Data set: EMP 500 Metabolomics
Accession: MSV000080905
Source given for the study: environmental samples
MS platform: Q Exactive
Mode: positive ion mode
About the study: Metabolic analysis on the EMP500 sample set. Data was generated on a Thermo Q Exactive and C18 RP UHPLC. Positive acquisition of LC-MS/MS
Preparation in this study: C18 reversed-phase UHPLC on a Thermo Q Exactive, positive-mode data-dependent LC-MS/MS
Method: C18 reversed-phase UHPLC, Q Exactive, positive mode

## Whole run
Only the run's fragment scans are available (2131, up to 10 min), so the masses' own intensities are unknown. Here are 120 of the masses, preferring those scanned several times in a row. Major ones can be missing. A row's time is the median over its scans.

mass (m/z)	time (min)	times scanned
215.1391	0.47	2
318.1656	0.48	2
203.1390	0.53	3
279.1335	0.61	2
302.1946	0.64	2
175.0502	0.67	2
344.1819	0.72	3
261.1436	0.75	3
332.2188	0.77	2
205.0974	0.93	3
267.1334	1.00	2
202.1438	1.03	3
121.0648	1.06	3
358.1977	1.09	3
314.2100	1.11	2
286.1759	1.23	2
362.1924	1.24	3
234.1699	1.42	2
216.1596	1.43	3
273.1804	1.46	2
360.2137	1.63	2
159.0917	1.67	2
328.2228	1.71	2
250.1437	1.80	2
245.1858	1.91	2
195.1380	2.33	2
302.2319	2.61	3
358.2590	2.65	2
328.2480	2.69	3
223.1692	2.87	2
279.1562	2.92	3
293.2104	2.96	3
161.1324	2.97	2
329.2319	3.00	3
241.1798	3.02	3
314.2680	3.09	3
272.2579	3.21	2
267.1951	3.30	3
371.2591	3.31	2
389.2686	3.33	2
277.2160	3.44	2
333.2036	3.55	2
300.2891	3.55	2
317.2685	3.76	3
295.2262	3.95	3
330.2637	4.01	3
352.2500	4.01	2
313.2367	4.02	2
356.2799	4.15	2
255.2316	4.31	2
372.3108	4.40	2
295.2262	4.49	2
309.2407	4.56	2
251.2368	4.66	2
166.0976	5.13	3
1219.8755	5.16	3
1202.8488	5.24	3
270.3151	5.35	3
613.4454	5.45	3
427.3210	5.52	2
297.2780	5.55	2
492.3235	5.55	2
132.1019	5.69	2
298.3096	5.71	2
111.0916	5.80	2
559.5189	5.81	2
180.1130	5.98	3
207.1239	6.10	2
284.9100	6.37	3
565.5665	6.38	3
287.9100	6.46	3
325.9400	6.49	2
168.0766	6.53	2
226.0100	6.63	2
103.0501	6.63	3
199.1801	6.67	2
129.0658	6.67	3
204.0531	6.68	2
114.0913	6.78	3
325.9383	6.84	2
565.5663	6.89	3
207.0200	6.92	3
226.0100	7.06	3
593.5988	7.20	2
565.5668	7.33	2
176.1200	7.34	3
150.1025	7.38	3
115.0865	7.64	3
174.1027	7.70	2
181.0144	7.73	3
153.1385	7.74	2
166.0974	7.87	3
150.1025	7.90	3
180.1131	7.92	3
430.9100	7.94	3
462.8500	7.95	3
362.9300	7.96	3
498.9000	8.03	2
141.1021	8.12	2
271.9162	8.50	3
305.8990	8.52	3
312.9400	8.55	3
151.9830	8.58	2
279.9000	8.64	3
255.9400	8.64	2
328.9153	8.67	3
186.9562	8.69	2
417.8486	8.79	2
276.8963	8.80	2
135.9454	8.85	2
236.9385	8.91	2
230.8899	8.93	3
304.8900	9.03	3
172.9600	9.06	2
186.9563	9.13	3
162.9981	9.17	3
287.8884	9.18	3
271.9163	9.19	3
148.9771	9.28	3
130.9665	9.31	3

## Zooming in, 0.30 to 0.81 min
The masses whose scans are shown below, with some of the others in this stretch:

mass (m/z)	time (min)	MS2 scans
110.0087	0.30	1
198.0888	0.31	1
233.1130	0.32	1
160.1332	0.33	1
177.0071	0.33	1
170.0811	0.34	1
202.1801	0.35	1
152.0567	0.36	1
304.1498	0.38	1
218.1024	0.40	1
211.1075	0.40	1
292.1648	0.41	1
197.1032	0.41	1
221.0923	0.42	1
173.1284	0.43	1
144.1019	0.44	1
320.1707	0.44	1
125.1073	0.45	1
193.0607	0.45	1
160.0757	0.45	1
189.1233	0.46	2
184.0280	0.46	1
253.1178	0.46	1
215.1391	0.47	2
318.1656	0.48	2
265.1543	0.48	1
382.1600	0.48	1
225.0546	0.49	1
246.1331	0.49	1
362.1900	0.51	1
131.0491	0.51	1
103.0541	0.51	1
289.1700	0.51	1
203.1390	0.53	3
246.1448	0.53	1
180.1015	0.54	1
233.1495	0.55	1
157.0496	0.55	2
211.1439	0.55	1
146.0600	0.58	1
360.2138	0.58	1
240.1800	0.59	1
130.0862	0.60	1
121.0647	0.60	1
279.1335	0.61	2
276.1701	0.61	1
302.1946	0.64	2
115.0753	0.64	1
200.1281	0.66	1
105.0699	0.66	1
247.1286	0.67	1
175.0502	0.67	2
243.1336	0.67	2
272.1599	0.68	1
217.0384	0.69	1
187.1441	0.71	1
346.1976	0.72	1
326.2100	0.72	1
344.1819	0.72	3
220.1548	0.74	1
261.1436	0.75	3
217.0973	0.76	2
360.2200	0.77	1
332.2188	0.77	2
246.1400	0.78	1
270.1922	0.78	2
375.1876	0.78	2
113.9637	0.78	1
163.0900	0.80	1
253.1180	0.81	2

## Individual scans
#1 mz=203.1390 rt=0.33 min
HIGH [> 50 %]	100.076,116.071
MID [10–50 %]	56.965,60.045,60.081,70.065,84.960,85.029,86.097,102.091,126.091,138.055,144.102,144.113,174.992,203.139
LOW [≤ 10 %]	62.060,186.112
Composition C9H19N2O3+; not identified further.
Fragment ions: m/z 60.045 C2H6NO+; m/z 60.081 C3H10N+; m/z 62.060 C2H8NO+; m/z 70.065 C4H8N+; m/z 85.029 C4H5O2+; m/z 86.097 C5H12N+; m/z 100.076 C5H10NO+; m/z 102.091 C5H12NO+; m/z 116.071 C5H10NO2+ loss of C4H9NO; m/z 126.091 C7H12NO+ loss of C2H7NO2; m/z 144.102 C7H14NO2+ loss of C2H5NO; m/z 186.112 C9H16NO3+ loss of NH3; m/z 203.139 C9H19N2O3+ (precursor)

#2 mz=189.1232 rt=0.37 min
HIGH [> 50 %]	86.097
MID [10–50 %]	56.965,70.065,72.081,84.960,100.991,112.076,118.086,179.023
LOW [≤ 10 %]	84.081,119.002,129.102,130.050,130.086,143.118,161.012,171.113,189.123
C8H17N2O3+; most likely C8H16N2O3 as [M+H]+. No structure assigned. Class: Carboxylic acids and derivatives.
Fragment ions: m/z 70.065 C4H8N+; m/z 72.081 C4H10N+; m/z 84.081 C5H10N+; m/z 86.097 C5H12N+; m/z 112.076 C6H10NO+ loss of C2H7NO2; m/z 118.086 C5H12NO2+ loss of C3H5NO; m/z 129.102 C6H13N2O+ loss of C2H4O2; m/z 130.050 C5H8NO3+ loss of C3H9N; m/z 130.086 C6H12NO2+ loss of C2H5NO; m/z 143.118 C7H15N2O+ loss of CH2O2; m/z 171.113 C8H15N2O2+ loss of H2O; m/z 189.123 C8H17N2O3+ (precursor)

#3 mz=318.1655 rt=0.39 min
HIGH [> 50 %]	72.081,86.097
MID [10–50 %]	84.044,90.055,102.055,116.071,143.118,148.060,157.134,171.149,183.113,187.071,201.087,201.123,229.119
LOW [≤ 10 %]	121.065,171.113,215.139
C13H24N3O6+; most likely C13H23N3O6 as [M+H]+. No structure assigned. Class: Polypeptides.
Fragment ions: m/z 72.081 C4H10N+; m/z 84.044 C4H6NO+; m/z 86.097 C5H12N+; m/z 90.055 C3H8NO2+; m/z 102.055 C4H8NO2+; m/z 116.071 C5H10NO2+; m/z 121.065 C8H9O+; m/z 143.118 C7H15N2O+; m/z 148.060 C5H10NO4+; m/z 157.134 C8H17N2O+; m/z 171.113 C8H15N2O2+; m/z 171.149 C9H19N2O+; m/z 183.113 C9H15N2O2+; m/z 187.071 C7H11N2O4+; m/z 201.087 C8H13N2O4+; m/z 201.123 C9H17N2O3+; m/z 215.139 C10H19N2O3+; m/z 229.119 C10H17N2O4+ loss of C3H7NO2
Possible structures for C13H23N3O6 [M+H]+ (probability): Val-Ala-Glu, CC(NC(=O)C(N)C(C)C)C(=O)NC(CCC(=O)O)C(=O)O: 22%; other: 78%

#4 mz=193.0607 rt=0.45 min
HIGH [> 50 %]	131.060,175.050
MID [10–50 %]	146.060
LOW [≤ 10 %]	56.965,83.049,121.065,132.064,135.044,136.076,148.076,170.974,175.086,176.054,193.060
C9H9N2O3+; most likely C9H8N2O3 as [M+H]+. No structure assigned.
Fragment ions: m/z 131.060 C8H7N2+ loss of CH2O3; m/z 175.050 C9H7N2O2+ loss of H2O; m/z 193.060 C9H9N2O3+ (precursor)
Possible structures for C9H8N2O3 [M+H]+ (probability): 2-(hydroxymethyl)-3H-benzimidazole-5-carboxylic acid, O=C(O)c1ccc2nc(CO)[nH]c2c1: 7%; 3-(hydroxymethyl)-4-oxido-1H-quinoxalin-4-ium-2-one, O=c1[nH]c2ccccc2[n+]([O-])c1CO: 4%; other: 89%

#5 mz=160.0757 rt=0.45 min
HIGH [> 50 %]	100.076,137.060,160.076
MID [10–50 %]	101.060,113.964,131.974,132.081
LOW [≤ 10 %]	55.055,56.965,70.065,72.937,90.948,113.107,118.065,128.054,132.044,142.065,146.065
C10H10NO+; most likely C10H9NO as [M+H]+. No structure assigned.

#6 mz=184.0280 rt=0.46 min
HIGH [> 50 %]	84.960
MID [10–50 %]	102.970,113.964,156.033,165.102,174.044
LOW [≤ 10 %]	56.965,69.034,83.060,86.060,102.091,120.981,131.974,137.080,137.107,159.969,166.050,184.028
Likely inorganic or metal-containing ion.

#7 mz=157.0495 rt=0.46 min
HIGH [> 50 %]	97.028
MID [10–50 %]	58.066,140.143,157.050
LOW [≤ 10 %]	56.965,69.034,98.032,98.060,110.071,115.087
C7H9O4+; most likely C7H8O4 as [M+H]+. No structure assigned.
Fragment ions: m/z 97.028 C5H5O2+ loss of C2H4O2; m/z 157.050 C7H9O4+ (precursor)

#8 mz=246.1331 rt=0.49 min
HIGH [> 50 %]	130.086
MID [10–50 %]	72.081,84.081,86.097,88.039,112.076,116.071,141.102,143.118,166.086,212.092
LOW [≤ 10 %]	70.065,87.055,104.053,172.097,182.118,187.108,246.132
Best ion formula, uncertain: C11H20NO5+. Class: Carboxylic acids and derivatives.
Fragment ions: m/z 70.065 C4H8N+; m/z 72.081 C4H10N+; m/z 84.081 C5H10N+; m/z 86.097 C5H12N+; m/z 88.039 C3H6NO2+; m/z 112.076 C6H10NO+; m/z 116.071 C5H10NO2+; m/z 130.086 C6H12NO2+; m/z 166.086 C9H12NO2+; m/z 172.097 C8H14NO3+ loss of C3H6O2; m/z 182.118 C10H16NO2+ loss of CH2O2 + H2O; m/z 212.092 C10H14NO4+; m/z 246.132 C11H20NO5+ (precursor)

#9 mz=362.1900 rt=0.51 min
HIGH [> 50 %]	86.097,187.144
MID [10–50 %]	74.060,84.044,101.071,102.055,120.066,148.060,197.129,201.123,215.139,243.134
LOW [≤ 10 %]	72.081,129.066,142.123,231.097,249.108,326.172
C15H28N3O7+; most likely C15H27N3O7 as [M+H]+. No structure assigned. Class: Polypeptides.
Fragment ions: m/z 72.081 C4H10N+; m/z 74.060 C3H8NO+; m/z 84.044 C4H6NO+; m/z 86.097 C5H12N+; m/z 101.071 C4H9N2O+; m/z 102.055 C4H8NO2+; m/z 120.066 C4H10NO3+; m/z 129.066 C5H9N2O2+; m/z 142.123 C8H16NO+; m/z 148.060 C5H10NO4+; m/z 187.144 C9H19N2O2+; m/z 197.129 C10H17N2O2+; m/z 201.123 C9H17N2O3+; m/z 215.139 C10H19N2O3+; m/z 231.097 C9H15N2O5+; m/z 243.134 C11H19N2O4+; m/z 249.108 C9H17N2O6+; m/z 326.172 C15H24N3O5+ loss of 2 H2O
Possible structures for C15H27N3O7 [M+H]+ (probability): Leu-Thr-Glu, CC(C)CC(N)C(=O)NC(C(=O)NC(CCC(=O)O)C(=O)O)C(C)O: 12%; Ile-Thr-Glu, CCC(C)C(N)C(=O)NC(C(=O)NC(CCC(=O)O)C(=O)O)C(C)O: 9%; other: 79%

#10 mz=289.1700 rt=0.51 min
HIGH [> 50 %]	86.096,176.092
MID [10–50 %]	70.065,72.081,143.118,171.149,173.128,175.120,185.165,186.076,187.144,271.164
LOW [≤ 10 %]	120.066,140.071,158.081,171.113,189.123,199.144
By mass alone: 140.071 C7H10NO2+, 86.096 C5H12N+, 72.081 C4H10N+, 70.065 C4H8N+. Commonly read as 86.096 (leucine or isoleucine immonium), 70.065 (proline immonium), though other structures fit.

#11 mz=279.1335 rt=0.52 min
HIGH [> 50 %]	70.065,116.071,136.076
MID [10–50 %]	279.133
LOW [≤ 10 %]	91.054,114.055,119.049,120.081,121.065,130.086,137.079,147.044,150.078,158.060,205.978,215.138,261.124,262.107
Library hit: tyrosyl-proline; C14H18N2O4; [M+H]+; NC(Cc1ccc(O)cc1)C(=O)N1CCCC1C(=O)O.
Fragment ions: m/z 70.065 C4H8N+ pyrrolinium (proline/pyrrolidine immonium); m/z 91.054 C7H7+ benzyl/tropylium; m/z 114.055 C5H8NO2+; m/z 116.071 C5H10NO2+; m/z 119.049 C8H7O+; m/z 120.081 C8H10N+ phenylalanine immonium; m/z 121.065 C8H9O+; m/z 136.076 C8H10NO+ tyrosine immonium; m/z 147.044 C9H7O2+; m/z 261.124 C14H17N2O3+ loss of H2O; m/z 262.107 C14H16NO4+ loss of NH3; m/z 279.133 C14H19N2O4+ (precursor)

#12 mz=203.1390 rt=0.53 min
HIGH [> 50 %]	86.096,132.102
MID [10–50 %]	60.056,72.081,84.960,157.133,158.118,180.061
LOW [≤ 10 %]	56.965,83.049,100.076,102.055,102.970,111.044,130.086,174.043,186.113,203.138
C9H19N2O3+; most likely C9H18N2O3 as [M+H]+. No structure assigned. Class: Carboxylic acids and derivatives.
Fragment ions: m/z 72.081 C4H10N+; m/z 83.049 C5H7O+; m/z 86.096 C5H12N+; m/z 100.076 C5H10NO+; m/z 102.055 C4H8NO2+; m/z 111.044 C6H7O2+; m/z 130.086 C6H12NO2+ loss of C3H7NO; m/z 132.102 C6H14NO2+ loss of C3H5NO; m/z 157.133 C8H17N2O+ loss of CH2O2; m/z 158.118 C8H16NO2+ loss of CH3NO; m/z 186.113 C9H16NO3+ loss of NH3; m/z 203.138 C9H19N2O3+ (precursor)
Possible structures for C9H18N2O3 [M+H]+ (probability): Ala-Ile, CCC(C)C(NC(=O)C(C)N)C(=O)O: 15%; Ala-Leu, CC(C)CC(NC(=O)C(C)N)C(=O)O: 14%; other: 71%

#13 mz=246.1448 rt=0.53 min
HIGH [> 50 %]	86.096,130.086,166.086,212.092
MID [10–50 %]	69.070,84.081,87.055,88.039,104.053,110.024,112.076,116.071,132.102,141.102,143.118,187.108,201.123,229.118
C10H20N3O4+; most likely C10H19N3O4 as [M+H]+. No structure assigned.
Fragment ions: m/z 69.070 C5H9+; m/z 84.081 C5H10N+; m/z 86.096 C5H12N+; m/z 87.055 C3H7N2O+; m/z 88.039 C3H6NO2+; m/z 110.024 C5H4NO2+; m/z 112.076 C6H10NO+; m/z 116.071 C5H10NO2+; m/z 130.086 C6H12NO2+; m/z 132.102 C6H14NO2+; m/z 141.102 C7H13N2O+; m/z 143.118 C7H15N2O+; m/z 166.086 C9H12NO2+; m/z 187.108 C8H15N2O3+ loss of C2H5NO; m/z 201.123 C9H17N2O3+ loss of CH3NO; m/z 229.118 C10H17N2O4+ loss of NH3

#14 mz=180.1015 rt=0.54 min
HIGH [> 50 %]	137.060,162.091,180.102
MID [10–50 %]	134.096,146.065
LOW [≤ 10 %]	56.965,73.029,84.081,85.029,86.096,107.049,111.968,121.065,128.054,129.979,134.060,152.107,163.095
C10H14NO2+; most likely C10H13NO2 as [M+H]+. No structure assigned.
Fragment ions: m/z 73.029 C3H5O2+; m/z 85.029 C4H5O2+ loss of C6H9N; m/z 107.049 C7H7O+ loss of C3H7NO; m/z 121.065 C8H9O+ loss of C2H5NO; m/z 134.060 C8H8NO+ loss of C2H6O; m/z 134.096 C9H12N+ loss of CH2O2; m/z 137.060 C8H9O2+ loss of C2H5N; m/z 162.091 C10H12NO+ loss of H2O; m/z 180.102 C10H14NO2+ (precursor)
Possible structures for C10H13NO2 [M+H]+ (probability): N-Methylnorsalsolinol, CN1CCc2cc(O)c(O)cc2C1: 15%; other: 85%

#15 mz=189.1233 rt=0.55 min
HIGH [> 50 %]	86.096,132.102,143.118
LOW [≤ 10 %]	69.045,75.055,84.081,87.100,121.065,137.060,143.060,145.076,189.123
C8H17N2O3+; most likely C8H16N2O3 as [M+H]+. No structure assigned. Class: Carboxylic acids and derivatives.
Fragment ions: m/z 75.055 C2H7N2O+; m/z 86.096 C5H12N+; m/z 132.102 C6H14NO2+ loss of C2H3NO; m/z 143.118 C7H15N2O+ loss of CH2O2; m/z 189.123 C8H17N2O3+ (precursor)
Possible structures for C8H16N2O3 [M+H]+ (probability): Gly-Ile, CCC(C)C(NC(=O)CN)C(=O)O: 15%; Gly-Leu, CC(C)CC(NC(=O)CN)C(=O)O: 12%; other: 73%

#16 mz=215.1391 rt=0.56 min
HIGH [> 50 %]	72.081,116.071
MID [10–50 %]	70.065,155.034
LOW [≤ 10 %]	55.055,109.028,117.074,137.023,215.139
Level 2: Valylproline | C10H18N2O3 | [M+H]+ | CC(C)C(N)C(=O)N1CCCC1C(=O)O.
Fragment ions: m/z 55.055 C4H7+; m/z 70.065 C4H8N+ pyrrolinium (proline/pyrrolidine immonium); m/z 72.081 C4H10N+ valine immonium; m/z 116.071 C5H10NO2+ loss of C5H9NO; m/z 215.139 C10H19N2O3+ (precursor)

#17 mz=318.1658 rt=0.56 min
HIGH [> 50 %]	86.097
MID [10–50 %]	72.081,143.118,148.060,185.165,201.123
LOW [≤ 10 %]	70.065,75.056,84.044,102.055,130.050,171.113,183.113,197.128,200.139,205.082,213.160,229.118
C13H24N3O6+; most likely C13H23N3O6 as [M+H]+. No structure assigned.
Fragment ions: m/z 70.065 C4H8N+; m/z 72.081 C4H10N+; m/z 84.044 C4H6NO+; m/z 86.097 C5H12N+; m/z 102.055 C4H8NO2+; m/z 130.050 C5H8NO3+; m/z 143.118 C7H15N2O+; m/z 148.060 C5H10NO4+; m/z 171.113 C8H15N2O2+; m/z 183.113 C9H15N2O2+; m/z 185.165 C10H21N2O+; m/z 197.128 C10H17N2O2+; m/z 201.123 C9H17N2O3+; m/z 205.082 C7H13N2O5+; m/z 213.160 C11H21N2O2+; m/z 229.118 C10H17N2O4+ loss of C3H7NO2

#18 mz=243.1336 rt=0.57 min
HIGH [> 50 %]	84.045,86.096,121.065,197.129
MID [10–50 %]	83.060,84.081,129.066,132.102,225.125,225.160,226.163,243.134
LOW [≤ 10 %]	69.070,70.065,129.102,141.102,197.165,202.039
Composition C11H19N2O4+; not identified further.
Fragment ions: m/z 69.070 C5H9+; m/z 70.065 C4H8N+; m/z 83.060 C4H7N2+; m/z 84.045 C4H6NO+; m/z 84.081 C5H10N+; m/z 86.096 C5H12N+; m/z 121.065 C8H9O+; m/z 129.066 C5H9N2O2+; m/z 129.102 C6H13N2O+; m/z 132.102 C6H14NO2+; m/z 141.102 C7H13N2O+; m/z 197.129 C10H17N2O2+ loss of CH2O2; m/z 243.134 C11H19N2O4+ (precursor)

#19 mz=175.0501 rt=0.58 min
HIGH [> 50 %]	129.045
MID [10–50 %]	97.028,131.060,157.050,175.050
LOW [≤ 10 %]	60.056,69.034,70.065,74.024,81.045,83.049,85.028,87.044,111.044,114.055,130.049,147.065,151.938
Composition C9H7N2O2+; not identified further.
Fragment ions: m/z 97.028 C5H5O2+ loss of C4H2N2; m/z 129.045 C8H5N2+ loss of CH2O2; m/z 131.060 C8H7N2+ loss of CO2; m/z 175.050 C9H7N2O2+ (precursor)

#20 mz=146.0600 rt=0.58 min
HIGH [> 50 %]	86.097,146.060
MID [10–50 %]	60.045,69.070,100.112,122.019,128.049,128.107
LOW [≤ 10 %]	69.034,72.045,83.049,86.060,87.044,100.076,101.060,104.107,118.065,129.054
Best ion formula, uncertain: C9H8NO+.

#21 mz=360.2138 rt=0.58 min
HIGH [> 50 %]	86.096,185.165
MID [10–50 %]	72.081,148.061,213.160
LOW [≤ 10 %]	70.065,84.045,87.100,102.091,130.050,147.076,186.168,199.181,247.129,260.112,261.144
C16H30N3O6+; most likely C16H29N3O6 as [M+H]+. No structure assigned. Class: Polypeptides.
Fragment ions: m/z 70.065 C4H8N+; m/z 72.081 C4H10N+; m/z 86.096 C5H12N+; m/z 102.091 C5H12NO+; m/z 130.050 C5H8NO3+; m/z 148.061 C5H10NO4+; m/z 185.165 C10H21N2O+; m/z 199.181 C11H23N2O+; m/z 213.160 C11H21N2O2+; m/z 247.129 C10H19N2O5+; m/z 260.112 C11H18NO6+
Possible structures for C16H29N3O6 [M+H]+ (probability): Ile-Val-Glu, CCC(C)C(N)C(=O)NC(C(=O)NC(CCC(=O)O)C(=O)O)C(C)C: 48%; Leu-Val-Glu, CC(C)CC(N)C(=O)NC(C(=O)NC(CCC(=O)O)C(=O)O)C(C)C: 6%; Val-Ile-Glu, CCC(C)C(NC(=O)C(N)C(C)C)C(=O)NC(CCC(=O)O)C(=O)O: 4%; other: 42%

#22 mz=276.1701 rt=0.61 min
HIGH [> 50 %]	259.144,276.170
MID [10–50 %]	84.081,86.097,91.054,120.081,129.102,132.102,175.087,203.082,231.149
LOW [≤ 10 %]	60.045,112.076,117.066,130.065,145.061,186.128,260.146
Composition C15H22N3O2+; not identified further.
Fragment ions: m/z 60.045 C2H6NO+; m/z 84.081 C5H10N+; m/z 86.097 C5H12N+; m/z 91.054 C7H7+; m/z 112.076 C6H10NO+; m/z 117.066 C4H9N2O2+; m/z 120.081 C8H10N+; m/z 129.102 C6H13N2O+; m/z 130.065 C9H8N+; m/z 132.102 C6H14NO2+; m/z 175.087 C10H11N2O+; m/z 186.128 C13H16N+ loss of C2H6N2O2; m/z 203.082 C11H11N2O2+ loss of C4H11N; m/z 231.149 C14H19N2O+ loss of CH3NO; m/z 259.144 C15H19N2O2+ loss of NH3; m/z 276.170 C15H22N3O2+ (precursor)
Possible structures for C15H21N3O2 [M+H]+ (probability): 3-(4-aminobutyl)-6-benzylpiperazine-2,5-dione, NCCCCC1NC(=O)C(Cc2ccccc2)NC1=O: 41%; other: 59%

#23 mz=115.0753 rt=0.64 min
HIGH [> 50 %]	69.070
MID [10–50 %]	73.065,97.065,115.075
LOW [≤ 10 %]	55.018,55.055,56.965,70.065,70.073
C6H11O2+; most likely C6H10O2 as [M+H]+. No structure assigned. Class: Lactones.
Fragment ions: m/z 69.070 C5H9+ loss of CH2O2; m/z 73.065 C4H9O+ loss of C2H2O; m/z 97.065 C6H9O+ loss of H2O; m/z 115.075 C6H11O2+ (precursor)

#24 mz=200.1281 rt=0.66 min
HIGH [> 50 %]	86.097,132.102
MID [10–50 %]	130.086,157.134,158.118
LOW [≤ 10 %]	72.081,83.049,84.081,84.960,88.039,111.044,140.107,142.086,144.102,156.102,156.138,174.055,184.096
C10H18NO3+; most likely C10H17NO3 as [M+H]+. No structure assigned. Class: Carboxylic acids and derivatives.
Fragment ions: m/z 72.081 C4H10N+; m/z 83.049 C5H7O+; m/z 84.081 C5H10N+; m/z 86.097 C5H12N+; m/z 88.039 C3H6NO2+; m/z 111.044 C6H7O2+ loss of C4H11NO; m/z 130.086 C6H12NO2+ loss of C4H6O; m/z 132.102 C6H14NO2+ loss of C4H4O; m/z 140.107 C8H14NO+ loss of C2H4O2; m/z 142.086 C7H12NO2+ loss of C3H6O; m/z 144.102 C7H14NO2+ loss of C3H4O; m/z 156.102 C8H14NO2+ loss of C2H4O; m/z 156.138 C9H18NO+ loss of CO2; m/z 158.118 C8H16NO2+ loss of C2H2O; m/z 184.096 C9H14NO3+ loss of CH4

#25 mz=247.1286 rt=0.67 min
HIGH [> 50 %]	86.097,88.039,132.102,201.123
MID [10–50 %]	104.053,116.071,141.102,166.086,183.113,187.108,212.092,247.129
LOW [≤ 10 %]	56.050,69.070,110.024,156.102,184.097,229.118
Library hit: aspartylleucine; C10H18N2O5; [M+H]+; CC(C)CC(NC(=O)C(N)CC(=O)O)C(=O)O. Stereochemistry is not determined.
Fragment ions: m/z 56.050 C3H6N+; m/z 69.070 C5H9+; m/z 86.097 C5H12N+; m/z 88.039 C3H6NO2+; m/z 110.024 C5H4NO2+; m/z 116.071 C5H10NO2+; m/z 132.102 C6H14NO2+; m/z 141.102 C7H13N2O+; m/z 156.102 C8H14NO2+ loss of C2H5NO3; m/z 166.086 C9H12NO2+; m/z 183.113 C9H15N2O2+ loss of CH2O2 + H2O; m/z 184.097 C9H14NO3+ loss of CH5NO2; m/z 187.108 C8H15N2O3+ loss of C2H4O2; m/z 201.123 C9H17N2O3+ loss of CH2O2; m/z 212.092 C10H14NO4+ loss of H2O + NH3; m/z 229.118 C10H17N2O4+ loss of H2O; m/z 247.129 C10H19N2O5+ (precursor)

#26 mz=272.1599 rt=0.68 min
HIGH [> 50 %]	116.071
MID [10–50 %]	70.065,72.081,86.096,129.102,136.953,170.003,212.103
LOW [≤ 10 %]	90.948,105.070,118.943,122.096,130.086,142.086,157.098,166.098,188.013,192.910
C12H22N3O4+; most likely C12H21N3O4 as [M+H]+. No structure assigned.
Fragment ions: m/z 70.065 C4H8N+; m/z 72.081 C4H10N+; m/z 86.096 C5H12N+; m/z 105.070 C8H9+; m/z 116.071 C5H10NO2+; m/z 122.096 C8H12N+; m/z 129.102 C6H13N2O+; m/z 130.086 C6H12NO2+; m/z 142.086 C7H12NO2+; m/z 157.098 C7H13N2O2+; m/z 166.098 C8H12N3O+; m/z 212.103 C9H14N3O3+ loss of C3H8O
Possible structures for C12H21N3O4 [M+H]+ (probability): Val-Gly-Pro, CC(C)C(N)C(=O)NCC(=O)N1CCCC1C(=O)O: 8%; Gly-Val-Pro, CC(C)C(NC(=O)CN)C(=O)N1CCCC1C(=O)O: 8%; other: 84%

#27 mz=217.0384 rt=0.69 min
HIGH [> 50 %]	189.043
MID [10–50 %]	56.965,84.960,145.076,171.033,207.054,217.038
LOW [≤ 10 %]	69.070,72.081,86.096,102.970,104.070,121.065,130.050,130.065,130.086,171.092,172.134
Mass differences fit CO to 189.043, CH2O2 to 171.033. By mass alone: 130.050 C5H8NO3+.

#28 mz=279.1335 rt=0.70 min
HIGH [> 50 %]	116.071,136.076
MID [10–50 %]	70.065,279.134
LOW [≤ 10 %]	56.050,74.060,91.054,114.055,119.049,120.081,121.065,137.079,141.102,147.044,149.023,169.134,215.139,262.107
[M+H]+ of tyrosyl-proline (C14H18N2O4); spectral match. NC(Cc1ccc(O)cc1)C(=O)N1CCCC1C(=O)O No standard was run, so an isomer is possible.
Fragment ions: m/z 70.065 C4H8N+ pyrrolinium (proline/pyrrolidine immonium); m/z 91.054 C7H7+ benzyl/tropylium; m/z 114.055 C5H8NO2+; m/z 116.071 C5H10NO2+; m/z 119.049 C8H7O+; m/z 120.081 C8H10N+ phenylalanine immonium; m/z 121.065 C8H9O+; m/z 136.076 C8H10NO+ tyrosine immonium; m/z 147.044 C9H7O2+; m/z 149.023 C8H5O3+; m/z 262.107 C14H16NO4+ loss of NH3; m/z 279.134 C14H19N2O4+ (precursor)

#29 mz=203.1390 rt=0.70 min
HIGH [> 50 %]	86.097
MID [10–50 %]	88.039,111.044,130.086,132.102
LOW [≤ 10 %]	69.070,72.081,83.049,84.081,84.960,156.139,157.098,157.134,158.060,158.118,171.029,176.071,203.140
C9H19N2O3+; most likely C9H18N2O3 as [M+H]+. No structure assigned. Class: Carboxylic acids and derivatives.
Fragment ions: m/z 69.070 C5H9+; m/z 72.081 C4H10N+; m/z 83.049 C5H7O+; m/z 84.081 C5H10N+; m/z 86.097 C5H12N+; m/z 88.039 C3H6NO2+; m/z 111.044 C6H7O2+; m/z 130.086 C6H12NO2+ loss of C3H7NO; m/z 132.102 C6H14NO2+ loss of C3H5NO; m/z 157.098 C7H13N2O2+ loss of C2H6O; m/z 157.134 C8H17N2O+ loss of CH2O2; m/z 158.118 C8H16NO2+ loss of CH3NO; m/z 203.140 C9H19N2O3+ (precursor)
Possible structures for C9H18N2O3 [M+H]+ (probability): Ala-Ile, CCC(C)C(NC(=O)C(C)N)C(=O)O: 6%; Ala-Leu, CC(C)CC(NC(=O)C(C)N)C(=O)O: 4%; 2-(3-aminopropanoylamino)-3-methylpentanoic acid, CCC(C)C(NC(=O)CCN)C(=O)O: 3%; other: 87%

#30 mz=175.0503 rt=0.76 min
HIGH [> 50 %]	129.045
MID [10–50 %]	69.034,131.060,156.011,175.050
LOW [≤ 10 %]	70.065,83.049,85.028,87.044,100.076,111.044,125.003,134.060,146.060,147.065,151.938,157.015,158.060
C9H7N2O2+; most likely C9H6N2O2 as [M+H]+. No structure assigned.
Fragment ions: m/z 129.045 C8H5N2+ loss of CH2O2; m/z 131.060 C8H7N2+ loss of CO2; m/z 175.050 C9H7N2O2+ (precursor)
Possible structures for C9H6N2O2 [M+H]+ (probability): quinoxaline-2-carboxylic acid, O=C(O)c1cnc2ccccc2n1: 8%; quinazoline-4-carboxylic acid, O=C(O)c1ncnc2ccccc12: 7%; other: 85%

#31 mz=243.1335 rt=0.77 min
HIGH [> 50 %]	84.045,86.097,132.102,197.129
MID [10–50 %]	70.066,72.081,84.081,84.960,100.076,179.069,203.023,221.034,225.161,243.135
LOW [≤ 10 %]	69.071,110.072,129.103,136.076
Composition C11H19N2O4+; not identified further. Class: Carboxylic acids and derivatives.
Fragment ions: m/z 69.071 C5H9+; m/z 70.066 C4H8N+; m/z 72.081 C4H10N+; m/z 84.045 C4H6NO+; m/z 84.081 C5H10N+; m/z 86.097 C5H12N+; m/z 100.076 C5H10NO+; m/z 129.103 C6H13N2O+; m/z 132.102 C6H14NO2+; m/z 136.076 C8H10NO+; m/z 197.129 C10H17N2O2+ loss of CH2O2; m/z 243.135 C11H19N2O4+ (precursor)

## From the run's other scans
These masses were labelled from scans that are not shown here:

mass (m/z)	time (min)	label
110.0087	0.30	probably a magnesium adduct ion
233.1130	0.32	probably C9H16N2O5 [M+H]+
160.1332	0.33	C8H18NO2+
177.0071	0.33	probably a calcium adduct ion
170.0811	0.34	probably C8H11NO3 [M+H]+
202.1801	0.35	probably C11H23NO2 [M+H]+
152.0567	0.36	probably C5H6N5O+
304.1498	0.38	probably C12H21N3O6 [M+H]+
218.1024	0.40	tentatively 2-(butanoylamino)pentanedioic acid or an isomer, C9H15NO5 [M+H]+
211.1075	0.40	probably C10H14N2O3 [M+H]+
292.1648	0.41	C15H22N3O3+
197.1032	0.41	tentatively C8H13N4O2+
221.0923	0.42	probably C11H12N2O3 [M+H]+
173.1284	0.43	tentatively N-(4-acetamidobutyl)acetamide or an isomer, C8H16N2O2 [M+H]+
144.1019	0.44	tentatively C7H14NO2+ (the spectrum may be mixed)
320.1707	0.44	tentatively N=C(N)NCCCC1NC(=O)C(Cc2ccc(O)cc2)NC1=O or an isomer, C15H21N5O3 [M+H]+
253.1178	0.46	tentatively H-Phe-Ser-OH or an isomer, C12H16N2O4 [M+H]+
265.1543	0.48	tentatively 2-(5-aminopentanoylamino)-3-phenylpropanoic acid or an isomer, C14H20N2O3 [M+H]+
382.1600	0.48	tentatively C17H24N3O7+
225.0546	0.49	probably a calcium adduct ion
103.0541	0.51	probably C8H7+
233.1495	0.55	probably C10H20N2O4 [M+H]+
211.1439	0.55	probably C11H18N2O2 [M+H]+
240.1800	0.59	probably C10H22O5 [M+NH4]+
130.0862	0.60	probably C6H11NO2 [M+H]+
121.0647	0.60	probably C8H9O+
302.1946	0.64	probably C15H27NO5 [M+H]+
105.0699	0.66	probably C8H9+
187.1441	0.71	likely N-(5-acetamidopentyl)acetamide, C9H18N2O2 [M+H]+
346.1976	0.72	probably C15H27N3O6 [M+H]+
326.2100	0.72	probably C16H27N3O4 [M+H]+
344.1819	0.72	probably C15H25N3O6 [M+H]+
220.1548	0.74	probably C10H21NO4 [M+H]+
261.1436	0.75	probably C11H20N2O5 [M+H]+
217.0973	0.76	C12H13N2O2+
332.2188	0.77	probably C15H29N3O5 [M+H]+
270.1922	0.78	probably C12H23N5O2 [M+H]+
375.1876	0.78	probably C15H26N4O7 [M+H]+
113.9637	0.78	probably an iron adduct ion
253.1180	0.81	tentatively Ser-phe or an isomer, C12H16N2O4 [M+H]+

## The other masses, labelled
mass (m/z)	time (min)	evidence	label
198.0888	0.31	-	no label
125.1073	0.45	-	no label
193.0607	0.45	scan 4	probably C9H8N2O3 [M+H]+
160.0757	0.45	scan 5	probably C10H9NO [M+H]+
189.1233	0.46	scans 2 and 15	probably C8H16N2O3 [M+H]+
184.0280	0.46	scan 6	probably an inorganic or metal-containing ion
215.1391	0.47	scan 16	putatively Valylproline, C10H18N2O3 [M+H]+
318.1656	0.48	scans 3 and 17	probably C13H23N3O6 [M+H]+
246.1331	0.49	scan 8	tentatively C11H20NO5+
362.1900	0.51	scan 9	probably C15H27N3O7 [M+H]+
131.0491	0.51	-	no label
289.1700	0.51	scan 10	no label
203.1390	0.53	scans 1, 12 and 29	probably C9H18N2O3 [M+H]+
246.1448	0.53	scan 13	probably C10H19N3O4 [M+H]+
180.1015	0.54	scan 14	probably C10H13NO2 [M+H]+
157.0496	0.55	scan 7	probably C7H8O4 [M+H]+
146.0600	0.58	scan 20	tentatively C9H8NO+
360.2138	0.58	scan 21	probably C16H29N3O6 [M+H]+
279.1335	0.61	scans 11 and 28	putatively tyrosyl-proline, C14H18N2O4 [M+H]+
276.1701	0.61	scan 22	C15H22N3O2+
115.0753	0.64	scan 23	probably C6H10O2 [M+H]+
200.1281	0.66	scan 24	probably C10H17NO3 [M+H]+
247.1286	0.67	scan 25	putatively aspartylleucine or an isomer, C10H18N2O5 [M+H]+
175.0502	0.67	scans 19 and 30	probably C9H6N2O2 [M+H]+
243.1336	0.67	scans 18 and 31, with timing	probably [M+H-H2O]+ of the molecule that gives 261.1436 (C11H20N2O5)
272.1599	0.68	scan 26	probably C12H21N3O4 [M+H]+
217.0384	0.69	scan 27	no label
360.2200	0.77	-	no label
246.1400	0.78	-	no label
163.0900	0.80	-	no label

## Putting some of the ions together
- At 0.75 min, 2 masses probably come from one molecule, C11H20N2O5: 261.1436 [M+H]+ and 243.1336 [M+H-H2O]+.